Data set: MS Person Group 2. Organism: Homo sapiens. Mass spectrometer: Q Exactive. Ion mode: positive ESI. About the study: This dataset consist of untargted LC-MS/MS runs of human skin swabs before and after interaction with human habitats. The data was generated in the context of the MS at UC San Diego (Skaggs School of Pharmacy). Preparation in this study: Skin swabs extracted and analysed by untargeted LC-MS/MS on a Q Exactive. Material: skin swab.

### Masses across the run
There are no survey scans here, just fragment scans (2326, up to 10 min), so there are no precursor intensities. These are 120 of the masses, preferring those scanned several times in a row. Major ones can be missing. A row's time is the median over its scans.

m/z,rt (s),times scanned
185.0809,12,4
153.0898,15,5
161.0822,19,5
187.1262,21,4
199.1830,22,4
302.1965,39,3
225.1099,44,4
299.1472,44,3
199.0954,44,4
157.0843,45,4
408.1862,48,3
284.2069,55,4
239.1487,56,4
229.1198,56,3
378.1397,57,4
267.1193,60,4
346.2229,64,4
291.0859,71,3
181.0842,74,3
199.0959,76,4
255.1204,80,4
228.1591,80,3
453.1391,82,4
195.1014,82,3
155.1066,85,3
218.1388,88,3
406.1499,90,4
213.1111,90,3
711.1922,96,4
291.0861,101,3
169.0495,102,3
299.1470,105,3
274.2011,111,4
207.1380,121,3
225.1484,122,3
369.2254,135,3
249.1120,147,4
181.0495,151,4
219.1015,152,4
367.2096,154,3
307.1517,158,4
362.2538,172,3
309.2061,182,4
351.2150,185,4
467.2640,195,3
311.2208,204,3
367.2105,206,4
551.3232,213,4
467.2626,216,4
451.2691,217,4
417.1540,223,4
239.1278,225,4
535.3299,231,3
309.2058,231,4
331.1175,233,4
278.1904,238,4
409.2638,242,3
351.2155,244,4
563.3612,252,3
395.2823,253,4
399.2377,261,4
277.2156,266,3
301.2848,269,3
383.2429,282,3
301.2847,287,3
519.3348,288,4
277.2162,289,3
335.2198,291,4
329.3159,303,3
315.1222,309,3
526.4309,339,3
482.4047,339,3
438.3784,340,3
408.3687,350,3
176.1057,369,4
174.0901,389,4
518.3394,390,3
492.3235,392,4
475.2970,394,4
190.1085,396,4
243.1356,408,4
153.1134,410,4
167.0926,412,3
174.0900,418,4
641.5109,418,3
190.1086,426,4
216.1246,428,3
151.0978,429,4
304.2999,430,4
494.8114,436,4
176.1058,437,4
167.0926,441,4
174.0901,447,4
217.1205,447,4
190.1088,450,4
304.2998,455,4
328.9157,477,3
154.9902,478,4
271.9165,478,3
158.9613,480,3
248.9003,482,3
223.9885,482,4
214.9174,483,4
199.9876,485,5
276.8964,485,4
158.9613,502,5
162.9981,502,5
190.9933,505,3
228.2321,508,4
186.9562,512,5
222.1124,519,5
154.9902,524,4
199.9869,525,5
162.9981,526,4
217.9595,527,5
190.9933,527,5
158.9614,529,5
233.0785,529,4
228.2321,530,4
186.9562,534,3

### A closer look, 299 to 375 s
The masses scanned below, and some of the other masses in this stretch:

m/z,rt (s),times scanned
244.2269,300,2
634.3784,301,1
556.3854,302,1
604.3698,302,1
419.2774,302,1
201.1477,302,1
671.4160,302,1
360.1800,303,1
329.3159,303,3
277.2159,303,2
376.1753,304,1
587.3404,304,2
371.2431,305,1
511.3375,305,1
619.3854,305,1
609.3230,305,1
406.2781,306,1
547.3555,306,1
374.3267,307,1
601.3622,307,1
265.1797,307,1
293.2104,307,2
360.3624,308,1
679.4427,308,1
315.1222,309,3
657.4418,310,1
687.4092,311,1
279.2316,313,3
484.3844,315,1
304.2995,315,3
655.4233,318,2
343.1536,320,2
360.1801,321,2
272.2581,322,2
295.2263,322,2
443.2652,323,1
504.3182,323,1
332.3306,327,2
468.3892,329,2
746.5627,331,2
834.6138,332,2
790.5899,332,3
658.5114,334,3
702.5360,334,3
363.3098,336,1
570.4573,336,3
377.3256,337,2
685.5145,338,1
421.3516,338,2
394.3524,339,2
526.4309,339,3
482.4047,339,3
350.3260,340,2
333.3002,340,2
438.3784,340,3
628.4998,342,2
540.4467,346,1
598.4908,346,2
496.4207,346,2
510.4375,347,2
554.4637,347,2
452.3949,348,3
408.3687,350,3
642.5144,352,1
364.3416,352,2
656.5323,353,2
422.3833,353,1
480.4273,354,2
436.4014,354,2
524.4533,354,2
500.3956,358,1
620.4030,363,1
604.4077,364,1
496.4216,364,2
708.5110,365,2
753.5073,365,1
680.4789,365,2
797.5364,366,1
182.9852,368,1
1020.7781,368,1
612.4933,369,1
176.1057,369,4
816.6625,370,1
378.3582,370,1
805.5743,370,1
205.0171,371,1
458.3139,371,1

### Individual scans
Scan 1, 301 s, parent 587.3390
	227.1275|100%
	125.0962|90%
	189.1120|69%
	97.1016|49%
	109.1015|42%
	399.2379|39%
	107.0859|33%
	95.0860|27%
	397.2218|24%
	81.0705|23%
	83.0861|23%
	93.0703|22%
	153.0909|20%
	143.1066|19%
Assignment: Tentative composition C30H51O11+.
Peak formulas, by exact mass:
  399.2379 C21H35O7+
  397.2218 C21H33O7+
  227.1275 C12H19O4+
  189.1120 C9H17O4+
  153.0909 C9H13O2+
  143.1066 C8H15O2+
  109.1015 C8H13+
  107.0859 C8H11+
  97.1016 C7H13+
  95.0860 C7H11+
  93.0703 C7H9+
  83.0861 C6H11+
  81.0705 C6H9+

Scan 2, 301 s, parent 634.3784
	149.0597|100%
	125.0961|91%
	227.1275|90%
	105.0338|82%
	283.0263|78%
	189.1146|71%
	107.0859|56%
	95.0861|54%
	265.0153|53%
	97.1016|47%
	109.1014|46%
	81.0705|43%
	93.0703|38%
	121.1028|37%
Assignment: Tentative composition C31H56NO12+. Confidence 0.57.
Peak formulas, by exact mass:
  227.1275 C12H19O4+
  189.1146 C12H15NO+•
  149.0597 C9H9O2+
  109.1014 C8H13+
  107.0859 C8H11+
  105.0338 C7H5O+
  97.1016 C7H13+
  95.0861 C7H11+
  93.0703 C7H9+
  81.0705 C6H9+

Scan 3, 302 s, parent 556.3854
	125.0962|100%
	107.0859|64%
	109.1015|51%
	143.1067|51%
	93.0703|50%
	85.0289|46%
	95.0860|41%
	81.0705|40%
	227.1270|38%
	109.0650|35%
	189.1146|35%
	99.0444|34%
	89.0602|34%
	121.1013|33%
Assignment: Tentative formulas, best first: C30H54NO8+, score 0.57. If C30H54NO8+: assigned product ions: 143.1067 C8H15O2+, 109.1015 C8H13+, 109.0650 C7H9O+, 107.0859 C8H11+, 99.0444 C5H7O2+, 95.0860 C7H11+, 93.0703 C7H9+, 85.0289 C4H5O2+, 81.0705 C6H9+.

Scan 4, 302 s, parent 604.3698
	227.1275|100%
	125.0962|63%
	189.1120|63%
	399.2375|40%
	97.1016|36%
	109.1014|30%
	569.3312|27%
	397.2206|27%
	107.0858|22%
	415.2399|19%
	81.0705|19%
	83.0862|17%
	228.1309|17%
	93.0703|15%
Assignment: Tentative composition C30H54NO11+.
Peak formulas, by exact mass:
  569.3312 C30H49O10+ (loss of H2O + NH3)
  399.2375 C21H35O7+
  227.1275 C12H19O4+
  189.1120 C9H17O4+
  109.1014 C8H13+
  107.0858 C8H11+
  97.1016 C7H13+
  93.0703 C7H9+
  83.0862 C6H11+
  81.0705 C6H9+

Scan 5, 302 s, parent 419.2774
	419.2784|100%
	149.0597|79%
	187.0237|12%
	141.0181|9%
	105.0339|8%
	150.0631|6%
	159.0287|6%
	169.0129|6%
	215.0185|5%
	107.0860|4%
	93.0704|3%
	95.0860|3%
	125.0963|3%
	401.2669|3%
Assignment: Tentative formulas, best first: C25H39O5+, score 0.61; C23H40NaO5+, score 0.11. If C25H39O5+: assigned ions: 169.0129 C7H5O5+, 159.0287 C6H7O5+, 149.0597 C9H9O2+, 141.0181 C6H5O4+, 107.0860 C8H11+, 105.0339 C7H5O+, 95.0860 C7H11+, 93.0704 C7H9+.

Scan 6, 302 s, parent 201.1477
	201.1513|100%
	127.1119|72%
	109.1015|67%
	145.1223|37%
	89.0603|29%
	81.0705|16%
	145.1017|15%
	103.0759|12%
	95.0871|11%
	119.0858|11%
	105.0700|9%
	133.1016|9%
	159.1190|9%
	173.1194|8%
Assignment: Low-mass fragments fit 127.1119 C8H15O+, 109.1015 C8H13+, 103.0759 C5H11O2+, 89.0603 C4H9O2+, 81.0705 C6H9+. Tentative formulas, best first: C11H21O3+, score 0.30.

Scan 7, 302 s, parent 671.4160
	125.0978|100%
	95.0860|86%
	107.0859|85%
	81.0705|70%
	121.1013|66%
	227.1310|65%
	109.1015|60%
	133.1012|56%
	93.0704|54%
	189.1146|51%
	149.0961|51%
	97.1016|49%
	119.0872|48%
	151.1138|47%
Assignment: Low-mass fragments fit 149.0961 C10H13O+, 133.1012 C10H13+, 109.1015 C8H13+, 107.0859 C8H11+, 97.1016 C7H13+, 95.0860 C7H11+, 93.0704 C7H9+, 81.0705 C6H9+.

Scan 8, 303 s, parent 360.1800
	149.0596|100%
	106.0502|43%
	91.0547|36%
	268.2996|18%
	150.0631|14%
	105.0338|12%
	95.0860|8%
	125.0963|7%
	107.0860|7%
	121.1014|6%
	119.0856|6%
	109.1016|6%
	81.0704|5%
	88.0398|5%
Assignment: Tentative composition C20H26NO5+. A better scan would help confirm this. Confidence 0.72.
Peak formulas, by exact mass:
  149.0596 C9H9O2+
  119.0856 C9H11+
  109.1016 C8H13+
  107.0860 C8H11+
  105.0338 C7H5O+
  95.0860 C7H11+
  91.0547 C7H7+
  81.0704 C6H9+

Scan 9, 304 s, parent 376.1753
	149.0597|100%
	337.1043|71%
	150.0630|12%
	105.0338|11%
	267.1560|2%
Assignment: [M+NH4]+ of C20H22O6, probably Triethylene glycol dibenzoate, O=C(OCCOCCOCCOC(=O)c1ccccc1)c1ccccc1. Confidence 0.90. Class: Benzene and substituted derivatives.
Peak formulas, by exact mass:
  149.0597 C9H9O2+ (*CCOC(=O)c1ccccc1)
  105.0338 C7H5O+ benzoyl
Structure candidates for C20H22O6 [M+NH4]+, most likely first:
  0.90 Triethylene glycol dibenzoate, O=C(OCCOCCOCCOC(=O)c1ccccc1)c1ccccc1
  0.10 something else

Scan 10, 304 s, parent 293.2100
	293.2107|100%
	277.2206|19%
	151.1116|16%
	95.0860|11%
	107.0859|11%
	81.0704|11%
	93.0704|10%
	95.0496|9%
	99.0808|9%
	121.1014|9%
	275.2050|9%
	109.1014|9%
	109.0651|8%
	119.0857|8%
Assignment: The ion is C18H29O3+. Confidence 1.00.
Peak formulas, by exact mass:
  293.2107 precursor
  151.1116 C10H15O+
  119.0857 C9H11+
  109.1014 C8H13+
  109.0651 C7H9O+
  107.0859 C8H11+
  99.0808 C6H11O+
  95.0860 C7H11+
  95.0496 C6H7O+
  93.0704 C7H9+
  81.0704 C6H9+

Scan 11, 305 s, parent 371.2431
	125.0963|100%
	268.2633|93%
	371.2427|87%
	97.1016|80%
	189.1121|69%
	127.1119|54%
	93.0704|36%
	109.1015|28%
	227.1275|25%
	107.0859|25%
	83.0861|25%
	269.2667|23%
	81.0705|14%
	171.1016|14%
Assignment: Likely formula C20H34O6 ([M+H]+, ion C20H35O6+). Confidence 0.82.
Peak formulas, by exact mass:
  371.2427 precursor
  227.1275 C12H19O4+
  189.1121 C9H17O4+
  171.1016 C9H15O3+
  127.1119 C8H15O+
  109.1015 C8H13+
  107.0859 C8H11+
  97.1016 C7H13+
  93.0704 C7H9+
  83.0861 C6H11+
  81.0705 C6H9+

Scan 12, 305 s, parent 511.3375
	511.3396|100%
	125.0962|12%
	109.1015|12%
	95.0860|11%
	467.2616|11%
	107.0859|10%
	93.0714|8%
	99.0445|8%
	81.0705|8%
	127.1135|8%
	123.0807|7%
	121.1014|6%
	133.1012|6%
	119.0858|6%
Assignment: Tentative composition C30H48NaO5+. Confidence 0.62.
Peak formulas, by exact mass:
  511.3396 precursor
  133.1012 C10H13+
  119.0858 C9H11+
  109.1015 C8H13+
  107.0859 C8H11+
  99.0445 C5H7O2+
  95.0860 C7H11+
  81.0705 C6H9+

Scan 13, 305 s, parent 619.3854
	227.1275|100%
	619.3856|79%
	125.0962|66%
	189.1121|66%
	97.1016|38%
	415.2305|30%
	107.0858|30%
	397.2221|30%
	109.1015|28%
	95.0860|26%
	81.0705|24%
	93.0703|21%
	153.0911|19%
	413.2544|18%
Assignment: Tentative composition C31H56NO11+.

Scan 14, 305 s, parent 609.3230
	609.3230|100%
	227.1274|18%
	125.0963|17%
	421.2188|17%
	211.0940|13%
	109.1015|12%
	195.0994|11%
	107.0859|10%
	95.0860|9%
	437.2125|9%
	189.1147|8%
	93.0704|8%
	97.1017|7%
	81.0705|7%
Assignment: Tentative composition C30H50NaO11+.
Peak formulas, by exact mass:
  609.3230 precursor
  421.2188 C21H34NaO7+
  227.1274 C12H19O4+
  211.0940 C9H16NaO4+
  195.0994 C9H16NaO3+
  109.1015 C8H13+
  107.0859 C8H11+
  97.1017 C7H13+
  95.0860 C7H11+
  93.0704 C7H9+
  81.0705 C6H9+

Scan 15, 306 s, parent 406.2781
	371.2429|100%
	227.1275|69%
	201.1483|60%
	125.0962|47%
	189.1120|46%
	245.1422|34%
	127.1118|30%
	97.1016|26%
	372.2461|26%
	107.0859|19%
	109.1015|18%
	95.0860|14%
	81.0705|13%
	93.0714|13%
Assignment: Tentative composition C20H40NO7+.
Peak formulas, by exact mass:
  371.2429 C20H35O6+ (loss of H2O + NH3)
  201.1483 C11H21O3+
  189.1120 C9H17O4+
  127.1118 C8H15O+
  109.1015 C8H13+
  107.0859 C8H11+
  97.1016 C7H13+
  95.0860 C7H11+
  81.0705 C6H9+

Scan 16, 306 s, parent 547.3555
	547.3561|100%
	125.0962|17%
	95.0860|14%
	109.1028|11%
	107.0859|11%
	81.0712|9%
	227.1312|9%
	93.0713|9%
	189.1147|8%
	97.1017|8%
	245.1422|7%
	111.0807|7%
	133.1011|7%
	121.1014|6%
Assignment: Low-mass fragments fit 133.1011 C10H13+, 111.0807 C7H11O+, 107.0859 C8H11+, 97.1017 C7H13+, 95.0860 C7H11+.

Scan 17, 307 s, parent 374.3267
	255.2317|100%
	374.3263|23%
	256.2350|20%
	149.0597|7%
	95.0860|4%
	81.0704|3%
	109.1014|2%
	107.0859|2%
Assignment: [M]+ of C21H44NO4; probably bis(2-hydroxyethyl)-methyl-(2-tetradecanoyloxyethyl)azanium, CCCCCCCCCCCCCC(=O)OCC[N+](C)(CCO)CCO or a near isomer. Confidence 0.72.
Peak formulas, by exact mass:
  374.3263 precursor
  255.2317 C16H31O2+
  95.0860 C7H11+

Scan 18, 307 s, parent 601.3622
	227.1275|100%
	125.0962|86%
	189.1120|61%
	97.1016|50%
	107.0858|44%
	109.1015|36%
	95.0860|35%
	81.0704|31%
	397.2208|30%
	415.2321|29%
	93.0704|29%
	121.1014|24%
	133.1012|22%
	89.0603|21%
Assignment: Low-mass fragments fit 133.1012 C10H13+, 109.1015 C8H13+, 107.0858 C8H11+, 97.1016 C7H13+, 95.0860 C7H11+, 93.0704 C7H9+, 89.0603 C4H9O2+, 81.0704 C6H9+.

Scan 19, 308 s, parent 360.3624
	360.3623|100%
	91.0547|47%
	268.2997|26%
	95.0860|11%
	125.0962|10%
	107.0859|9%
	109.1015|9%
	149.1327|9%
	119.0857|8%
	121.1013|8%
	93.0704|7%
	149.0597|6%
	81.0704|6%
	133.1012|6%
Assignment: [M]+ of C25H46N; a weak lead is Cetalkonium, CCCCCCCCCCCCCCCC[N+](C)(C)Cc1ccccc1 or something close to it. Confidence 0.58.
Peak formulas, by exact mass:
  360.3623 precursor
  268.2997 C18H38N+ (loss of C7H8)
  149.1327 C11H17+
  133.1012 C10H13+
  119.0857 C9H11+
  109.1015 C8H13+
  107.0859 C8H11+
  95.0860 C7H11+
  93.0704 C7H9+
  91.0547 C7H7+
  81.0704 C6H9+

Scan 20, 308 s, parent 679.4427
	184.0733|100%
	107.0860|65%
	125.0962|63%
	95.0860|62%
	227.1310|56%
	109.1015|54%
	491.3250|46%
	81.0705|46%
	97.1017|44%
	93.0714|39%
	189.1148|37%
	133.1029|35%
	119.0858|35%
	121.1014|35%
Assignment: Low-mass fragments fit 119.0858 C9H11+, 109.1015 C8H13+, 107.0860 C8H11+, 97.1017 C7H13+, 95.0860 C7H11+, 81.0705 C6H9+. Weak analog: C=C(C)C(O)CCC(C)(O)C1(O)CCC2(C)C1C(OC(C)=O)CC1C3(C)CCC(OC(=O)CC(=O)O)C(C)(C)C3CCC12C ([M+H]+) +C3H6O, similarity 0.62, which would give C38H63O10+.

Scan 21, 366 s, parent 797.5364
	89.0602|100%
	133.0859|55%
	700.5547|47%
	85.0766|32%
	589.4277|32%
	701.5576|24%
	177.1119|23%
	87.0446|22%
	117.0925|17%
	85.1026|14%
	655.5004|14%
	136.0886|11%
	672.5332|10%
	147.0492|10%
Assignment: Low-mass fragments fit 133.0859 C6H13O3+, 89.0602 C4H9O2+, 87.0446 C4H7O2+, 85.0766 C4H9N2+.

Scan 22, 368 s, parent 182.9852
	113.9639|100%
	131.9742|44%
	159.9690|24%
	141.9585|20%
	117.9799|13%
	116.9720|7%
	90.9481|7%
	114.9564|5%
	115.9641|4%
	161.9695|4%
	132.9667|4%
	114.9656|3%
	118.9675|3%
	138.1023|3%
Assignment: Likely inorganic or metal-containing ion. Confidence 0.80.

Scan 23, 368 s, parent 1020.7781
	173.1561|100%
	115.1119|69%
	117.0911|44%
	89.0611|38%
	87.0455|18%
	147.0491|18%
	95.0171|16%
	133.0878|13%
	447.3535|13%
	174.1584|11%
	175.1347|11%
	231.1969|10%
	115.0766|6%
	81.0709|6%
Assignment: Low-mass fragments fit 117.0911 C6H13O2+, 115.1119 C7H15O+.

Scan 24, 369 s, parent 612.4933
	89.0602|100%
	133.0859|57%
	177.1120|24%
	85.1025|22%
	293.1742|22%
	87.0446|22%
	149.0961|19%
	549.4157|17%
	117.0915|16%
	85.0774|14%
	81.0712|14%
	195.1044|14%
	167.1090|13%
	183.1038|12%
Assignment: Low-mass fragments fit 117.0915 C6H13O2+, 89.0602 C4H9O2+, 87.0446 C4H7O2+.

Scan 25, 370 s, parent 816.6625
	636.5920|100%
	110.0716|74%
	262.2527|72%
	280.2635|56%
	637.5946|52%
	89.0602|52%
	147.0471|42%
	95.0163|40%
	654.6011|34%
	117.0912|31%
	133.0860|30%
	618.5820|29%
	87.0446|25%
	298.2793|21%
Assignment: Low-mass fragments fit 133.0860 C6H13O3+, 117.0912 C6H13O2+, 110.0716 C5H8N3+, 89.0602 C4H9O2+, 87.0446 C4H7O2+.

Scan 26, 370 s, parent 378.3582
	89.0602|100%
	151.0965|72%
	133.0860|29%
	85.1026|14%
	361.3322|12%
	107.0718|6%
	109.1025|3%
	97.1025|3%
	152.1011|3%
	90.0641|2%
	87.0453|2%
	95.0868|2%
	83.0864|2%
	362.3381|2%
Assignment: [M+NH4]+ of C21H44O4; a weak lead is 2-[2-(2-pentadecoxyethoxy)ethoxy]ethanol, CCCCCCCCCCCCCCCOCCOCCOCCO or something close to it. Confidence 0.66.
Peak formulas, by exact mass:
  361.3322 C21H45O4+ (loss of NH3)
  151.0965 C6H15O4+

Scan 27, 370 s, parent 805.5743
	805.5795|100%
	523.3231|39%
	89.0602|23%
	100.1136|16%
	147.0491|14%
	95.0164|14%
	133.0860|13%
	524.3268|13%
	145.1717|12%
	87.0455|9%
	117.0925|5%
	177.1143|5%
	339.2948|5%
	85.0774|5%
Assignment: Low-mass fragments fit 133.0860 C6H13O3+, 89.0602 C4H9O2+.

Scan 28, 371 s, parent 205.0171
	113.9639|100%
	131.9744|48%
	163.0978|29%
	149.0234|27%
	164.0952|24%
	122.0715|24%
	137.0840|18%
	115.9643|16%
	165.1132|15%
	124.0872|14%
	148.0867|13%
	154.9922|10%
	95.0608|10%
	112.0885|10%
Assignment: Likely iron adduct ion: FeC7H9N4+. Confidence 0.77.

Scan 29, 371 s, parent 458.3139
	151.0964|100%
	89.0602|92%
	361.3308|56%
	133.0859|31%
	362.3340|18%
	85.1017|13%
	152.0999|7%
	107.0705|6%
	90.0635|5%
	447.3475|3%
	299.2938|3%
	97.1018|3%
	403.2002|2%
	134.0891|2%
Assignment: [M+NH4]+ of C21H44O7S; probably 2-[2-(2-pentadecoxyethoxy)ethoxy]ethyl hydrogen sulfate, CCCCCCCCCCCCCCCOCCOCCOCCOS(=O)(=O)O or a near isomer. Confidence 0.71.
Peak formulas, by exact mass:
  361.3308 C21H45O4+ (loss of H3NO3S)
  151.0964 C6H15O4+
  133.0859 C6H13O3+
  107.0705 C4H11O3+
  89.0602 C4H9O2+
  85.1017 C6H13+

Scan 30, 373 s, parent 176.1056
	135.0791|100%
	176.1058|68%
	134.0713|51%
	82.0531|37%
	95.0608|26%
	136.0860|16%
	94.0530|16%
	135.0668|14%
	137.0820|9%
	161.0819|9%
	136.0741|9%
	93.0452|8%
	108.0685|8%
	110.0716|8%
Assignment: Low-mass fragments fit 134.0713 C7H8N3+, 110.0716 C5H8N3+.

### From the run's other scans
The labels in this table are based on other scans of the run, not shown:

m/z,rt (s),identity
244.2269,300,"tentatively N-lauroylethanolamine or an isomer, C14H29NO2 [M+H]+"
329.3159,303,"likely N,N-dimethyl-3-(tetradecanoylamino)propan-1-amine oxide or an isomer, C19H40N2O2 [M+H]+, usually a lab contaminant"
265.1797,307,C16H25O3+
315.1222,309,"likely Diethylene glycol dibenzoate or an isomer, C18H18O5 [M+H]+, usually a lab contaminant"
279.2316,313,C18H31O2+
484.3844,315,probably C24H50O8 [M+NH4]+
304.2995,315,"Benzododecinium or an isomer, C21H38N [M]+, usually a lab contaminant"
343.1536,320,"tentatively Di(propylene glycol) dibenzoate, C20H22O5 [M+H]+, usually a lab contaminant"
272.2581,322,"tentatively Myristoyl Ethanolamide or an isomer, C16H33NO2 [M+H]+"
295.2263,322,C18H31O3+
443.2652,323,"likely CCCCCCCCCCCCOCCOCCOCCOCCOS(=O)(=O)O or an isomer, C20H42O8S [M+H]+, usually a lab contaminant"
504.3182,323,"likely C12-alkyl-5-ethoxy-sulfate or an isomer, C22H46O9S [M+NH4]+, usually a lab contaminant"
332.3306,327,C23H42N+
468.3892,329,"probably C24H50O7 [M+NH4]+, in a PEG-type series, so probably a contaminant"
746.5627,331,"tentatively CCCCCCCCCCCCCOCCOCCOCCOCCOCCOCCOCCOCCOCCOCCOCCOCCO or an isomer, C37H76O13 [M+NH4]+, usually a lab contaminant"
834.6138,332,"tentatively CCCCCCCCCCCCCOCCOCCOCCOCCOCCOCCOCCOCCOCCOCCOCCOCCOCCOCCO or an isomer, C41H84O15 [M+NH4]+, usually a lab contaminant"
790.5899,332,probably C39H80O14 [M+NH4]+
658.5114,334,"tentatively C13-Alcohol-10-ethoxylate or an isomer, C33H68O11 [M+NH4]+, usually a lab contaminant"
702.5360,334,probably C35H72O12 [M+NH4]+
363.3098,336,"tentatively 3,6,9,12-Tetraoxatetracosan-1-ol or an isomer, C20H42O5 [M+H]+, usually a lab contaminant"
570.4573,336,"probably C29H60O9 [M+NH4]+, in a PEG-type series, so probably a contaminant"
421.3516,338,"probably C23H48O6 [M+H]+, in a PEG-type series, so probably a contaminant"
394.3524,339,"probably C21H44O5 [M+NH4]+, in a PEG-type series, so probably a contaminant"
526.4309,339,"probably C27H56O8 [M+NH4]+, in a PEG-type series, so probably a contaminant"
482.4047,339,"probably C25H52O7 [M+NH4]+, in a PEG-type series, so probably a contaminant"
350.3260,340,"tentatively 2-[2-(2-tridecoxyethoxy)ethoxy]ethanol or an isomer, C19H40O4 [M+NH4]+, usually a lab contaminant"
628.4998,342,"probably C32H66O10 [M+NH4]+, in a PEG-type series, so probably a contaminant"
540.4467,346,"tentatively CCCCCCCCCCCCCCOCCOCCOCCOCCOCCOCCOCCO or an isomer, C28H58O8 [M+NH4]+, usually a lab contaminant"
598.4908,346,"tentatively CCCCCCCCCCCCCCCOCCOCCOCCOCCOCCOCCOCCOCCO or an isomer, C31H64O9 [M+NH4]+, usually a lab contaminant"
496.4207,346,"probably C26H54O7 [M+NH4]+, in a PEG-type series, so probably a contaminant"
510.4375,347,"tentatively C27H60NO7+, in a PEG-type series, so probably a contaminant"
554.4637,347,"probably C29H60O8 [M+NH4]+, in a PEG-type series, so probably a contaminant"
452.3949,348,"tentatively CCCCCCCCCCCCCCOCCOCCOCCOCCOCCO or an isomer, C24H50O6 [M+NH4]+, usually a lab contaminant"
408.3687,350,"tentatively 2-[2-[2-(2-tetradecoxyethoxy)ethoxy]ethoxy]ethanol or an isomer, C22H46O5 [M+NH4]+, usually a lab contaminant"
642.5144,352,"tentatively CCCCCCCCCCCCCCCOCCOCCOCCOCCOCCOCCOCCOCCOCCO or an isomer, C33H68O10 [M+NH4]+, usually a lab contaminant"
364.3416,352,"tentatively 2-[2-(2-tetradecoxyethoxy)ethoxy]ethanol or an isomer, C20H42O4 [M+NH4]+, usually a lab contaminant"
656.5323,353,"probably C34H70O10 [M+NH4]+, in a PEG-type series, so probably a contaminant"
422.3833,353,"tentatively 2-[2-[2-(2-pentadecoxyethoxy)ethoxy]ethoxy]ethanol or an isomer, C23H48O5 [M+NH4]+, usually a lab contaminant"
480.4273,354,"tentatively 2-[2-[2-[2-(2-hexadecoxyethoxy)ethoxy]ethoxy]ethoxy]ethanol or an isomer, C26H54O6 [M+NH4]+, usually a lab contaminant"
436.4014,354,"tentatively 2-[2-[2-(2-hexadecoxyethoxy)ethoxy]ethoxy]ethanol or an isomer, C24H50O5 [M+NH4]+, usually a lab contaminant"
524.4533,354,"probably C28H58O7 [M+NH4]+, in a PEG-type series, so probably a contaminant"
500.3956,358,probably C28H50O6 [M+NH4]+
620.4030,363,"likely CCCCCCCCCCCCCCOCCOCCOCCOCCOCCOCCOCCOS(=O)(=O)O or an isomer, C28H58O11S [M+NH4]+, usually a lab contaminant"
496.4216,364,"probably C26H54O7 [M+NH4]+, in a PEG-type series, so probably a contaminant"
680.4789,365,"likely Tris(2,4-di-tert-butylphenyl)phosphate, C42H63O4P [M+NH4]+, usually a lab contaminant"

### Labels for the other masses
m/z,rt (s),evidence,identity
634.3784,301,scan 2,tentatively C31H56NO12+
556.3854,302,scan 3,unlabelled
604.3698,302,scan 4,tentatively C30H54NO11+
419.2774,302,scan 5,unlabelled
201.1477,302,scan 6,unlabelled
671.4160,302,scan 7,unlabelled
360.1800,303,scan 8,tentatively C20H26NO5+
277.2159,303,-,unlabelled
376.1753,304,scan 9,"likely Triethylene glycol dibenzoate, C20H22O6 [M+NH4]+, usually a lab contaminant"
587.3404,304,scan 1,tentatively C30H51O11+
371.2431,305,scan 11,probably C20H34O6 [M+H]+
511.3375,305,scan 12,tentatively C30H48NaO5+
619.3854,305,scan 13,perhaps an isotope peak of C31H56NO11+
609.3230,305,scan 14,tentatively C30H50NaO11+
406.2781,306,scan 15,tentatively C20H40NO7+
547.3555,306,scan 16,unlabelled
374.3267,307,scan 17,"likely bis(2-hydroxyethyl)-methyl-(2-tetradecanoyloxyethyl)azanium or an isomer, C21H44NO4 [M]+, usually a lab contaminant"
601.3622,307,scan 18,unlabelled
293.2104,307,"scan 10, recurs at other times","C18H29O3+ (perhaps background, or a peak's tail)"
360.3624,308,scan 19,"tentatively Cetalkonium or an isomer, C25H46N [M]+, usually a lab contaminant"
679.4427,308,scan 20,unlabelled
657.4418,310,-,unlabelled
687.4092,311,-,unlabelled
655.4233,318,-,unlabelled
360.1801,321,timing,"probably [M+NH4]+ of the molecule that gives 343.1536 (tentatively Di(propylene glycol) dibenzoate), usually a lab contaminant"
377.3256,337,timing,"probably [M+H]+ of the molecule that gives 394.3524 (C21H44O5), in a PEG-type series, so probably a contaminant"
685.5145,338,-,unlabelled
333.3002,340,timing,"probably [M+H]+ of the molecule that gives 350.3260 (tentatively 2-[2-(2-tridecoxyethoxy)ethoxy]ethanol or an isomer), usually a lab contaminant"
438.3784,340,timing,"probably [M+NH4]+ of the molecule that gives 421.3516 (C23H48O6), in a PEG-type series, so probably a contaminant"
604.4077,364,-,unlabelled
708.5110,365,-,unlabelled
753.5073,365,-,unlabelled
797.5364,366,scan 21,unlabelled
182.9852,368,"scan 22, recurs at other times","probably an inorganic or metal-containing ion (perhaps background, or a peak's tail)"
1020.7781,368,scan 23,unlabelled
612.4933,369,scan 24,unlabelled
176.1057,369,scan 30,unlabelled
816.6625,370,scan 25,unlabelled
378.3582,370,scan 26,"tentatively 2-[2-(2-pentadecoxyethoxy)ethoxy]ethanol or an isomer, C21H44O4 [M+NH4]+, usually a lab contaminant"
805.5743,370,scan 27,unlabelled
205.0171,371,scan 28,probably an iron adduct ion
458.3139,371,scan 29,"likely 2-[2-(2-pentadecoxyethoxy)ethoxy]ethyl hydrogen sulfate or an isomer, C21H44O7S [M+NH4]+, usually a lab contaminant"

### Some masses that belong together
- At 320 s, 2 masses probably come from one molecule, tentatively Di(propylene glycol) dibenzoate (C20H22O5), usually a lab contaminant: 343.1536 [M+H]+ and 360.1801 [M+NH4]+.
- At 338 s, 2 masses probably come from one molecule, C23H48O6, in a PEG-type series, so probably a contaminant: 421.3516 [M+H]+ and 438.3784 [M+NH4]+.
- At 339 s, 2 masses probably come from one molecule, C21H44O5, in a PEG-type series, so probably a contaminant: 394.3524 [M+NH4]+ and 377.3256 [M+H]+.
- At 340 s, 2 masses probably come from one molecule, tentatively 2-[2-(2-tridecoxyethoxy)ethoxy]ethanol or an isomer (C19H40O4), usually a lab contaminant: 350.3260 [M+NH4]+ and 333.3002 [M+H]+.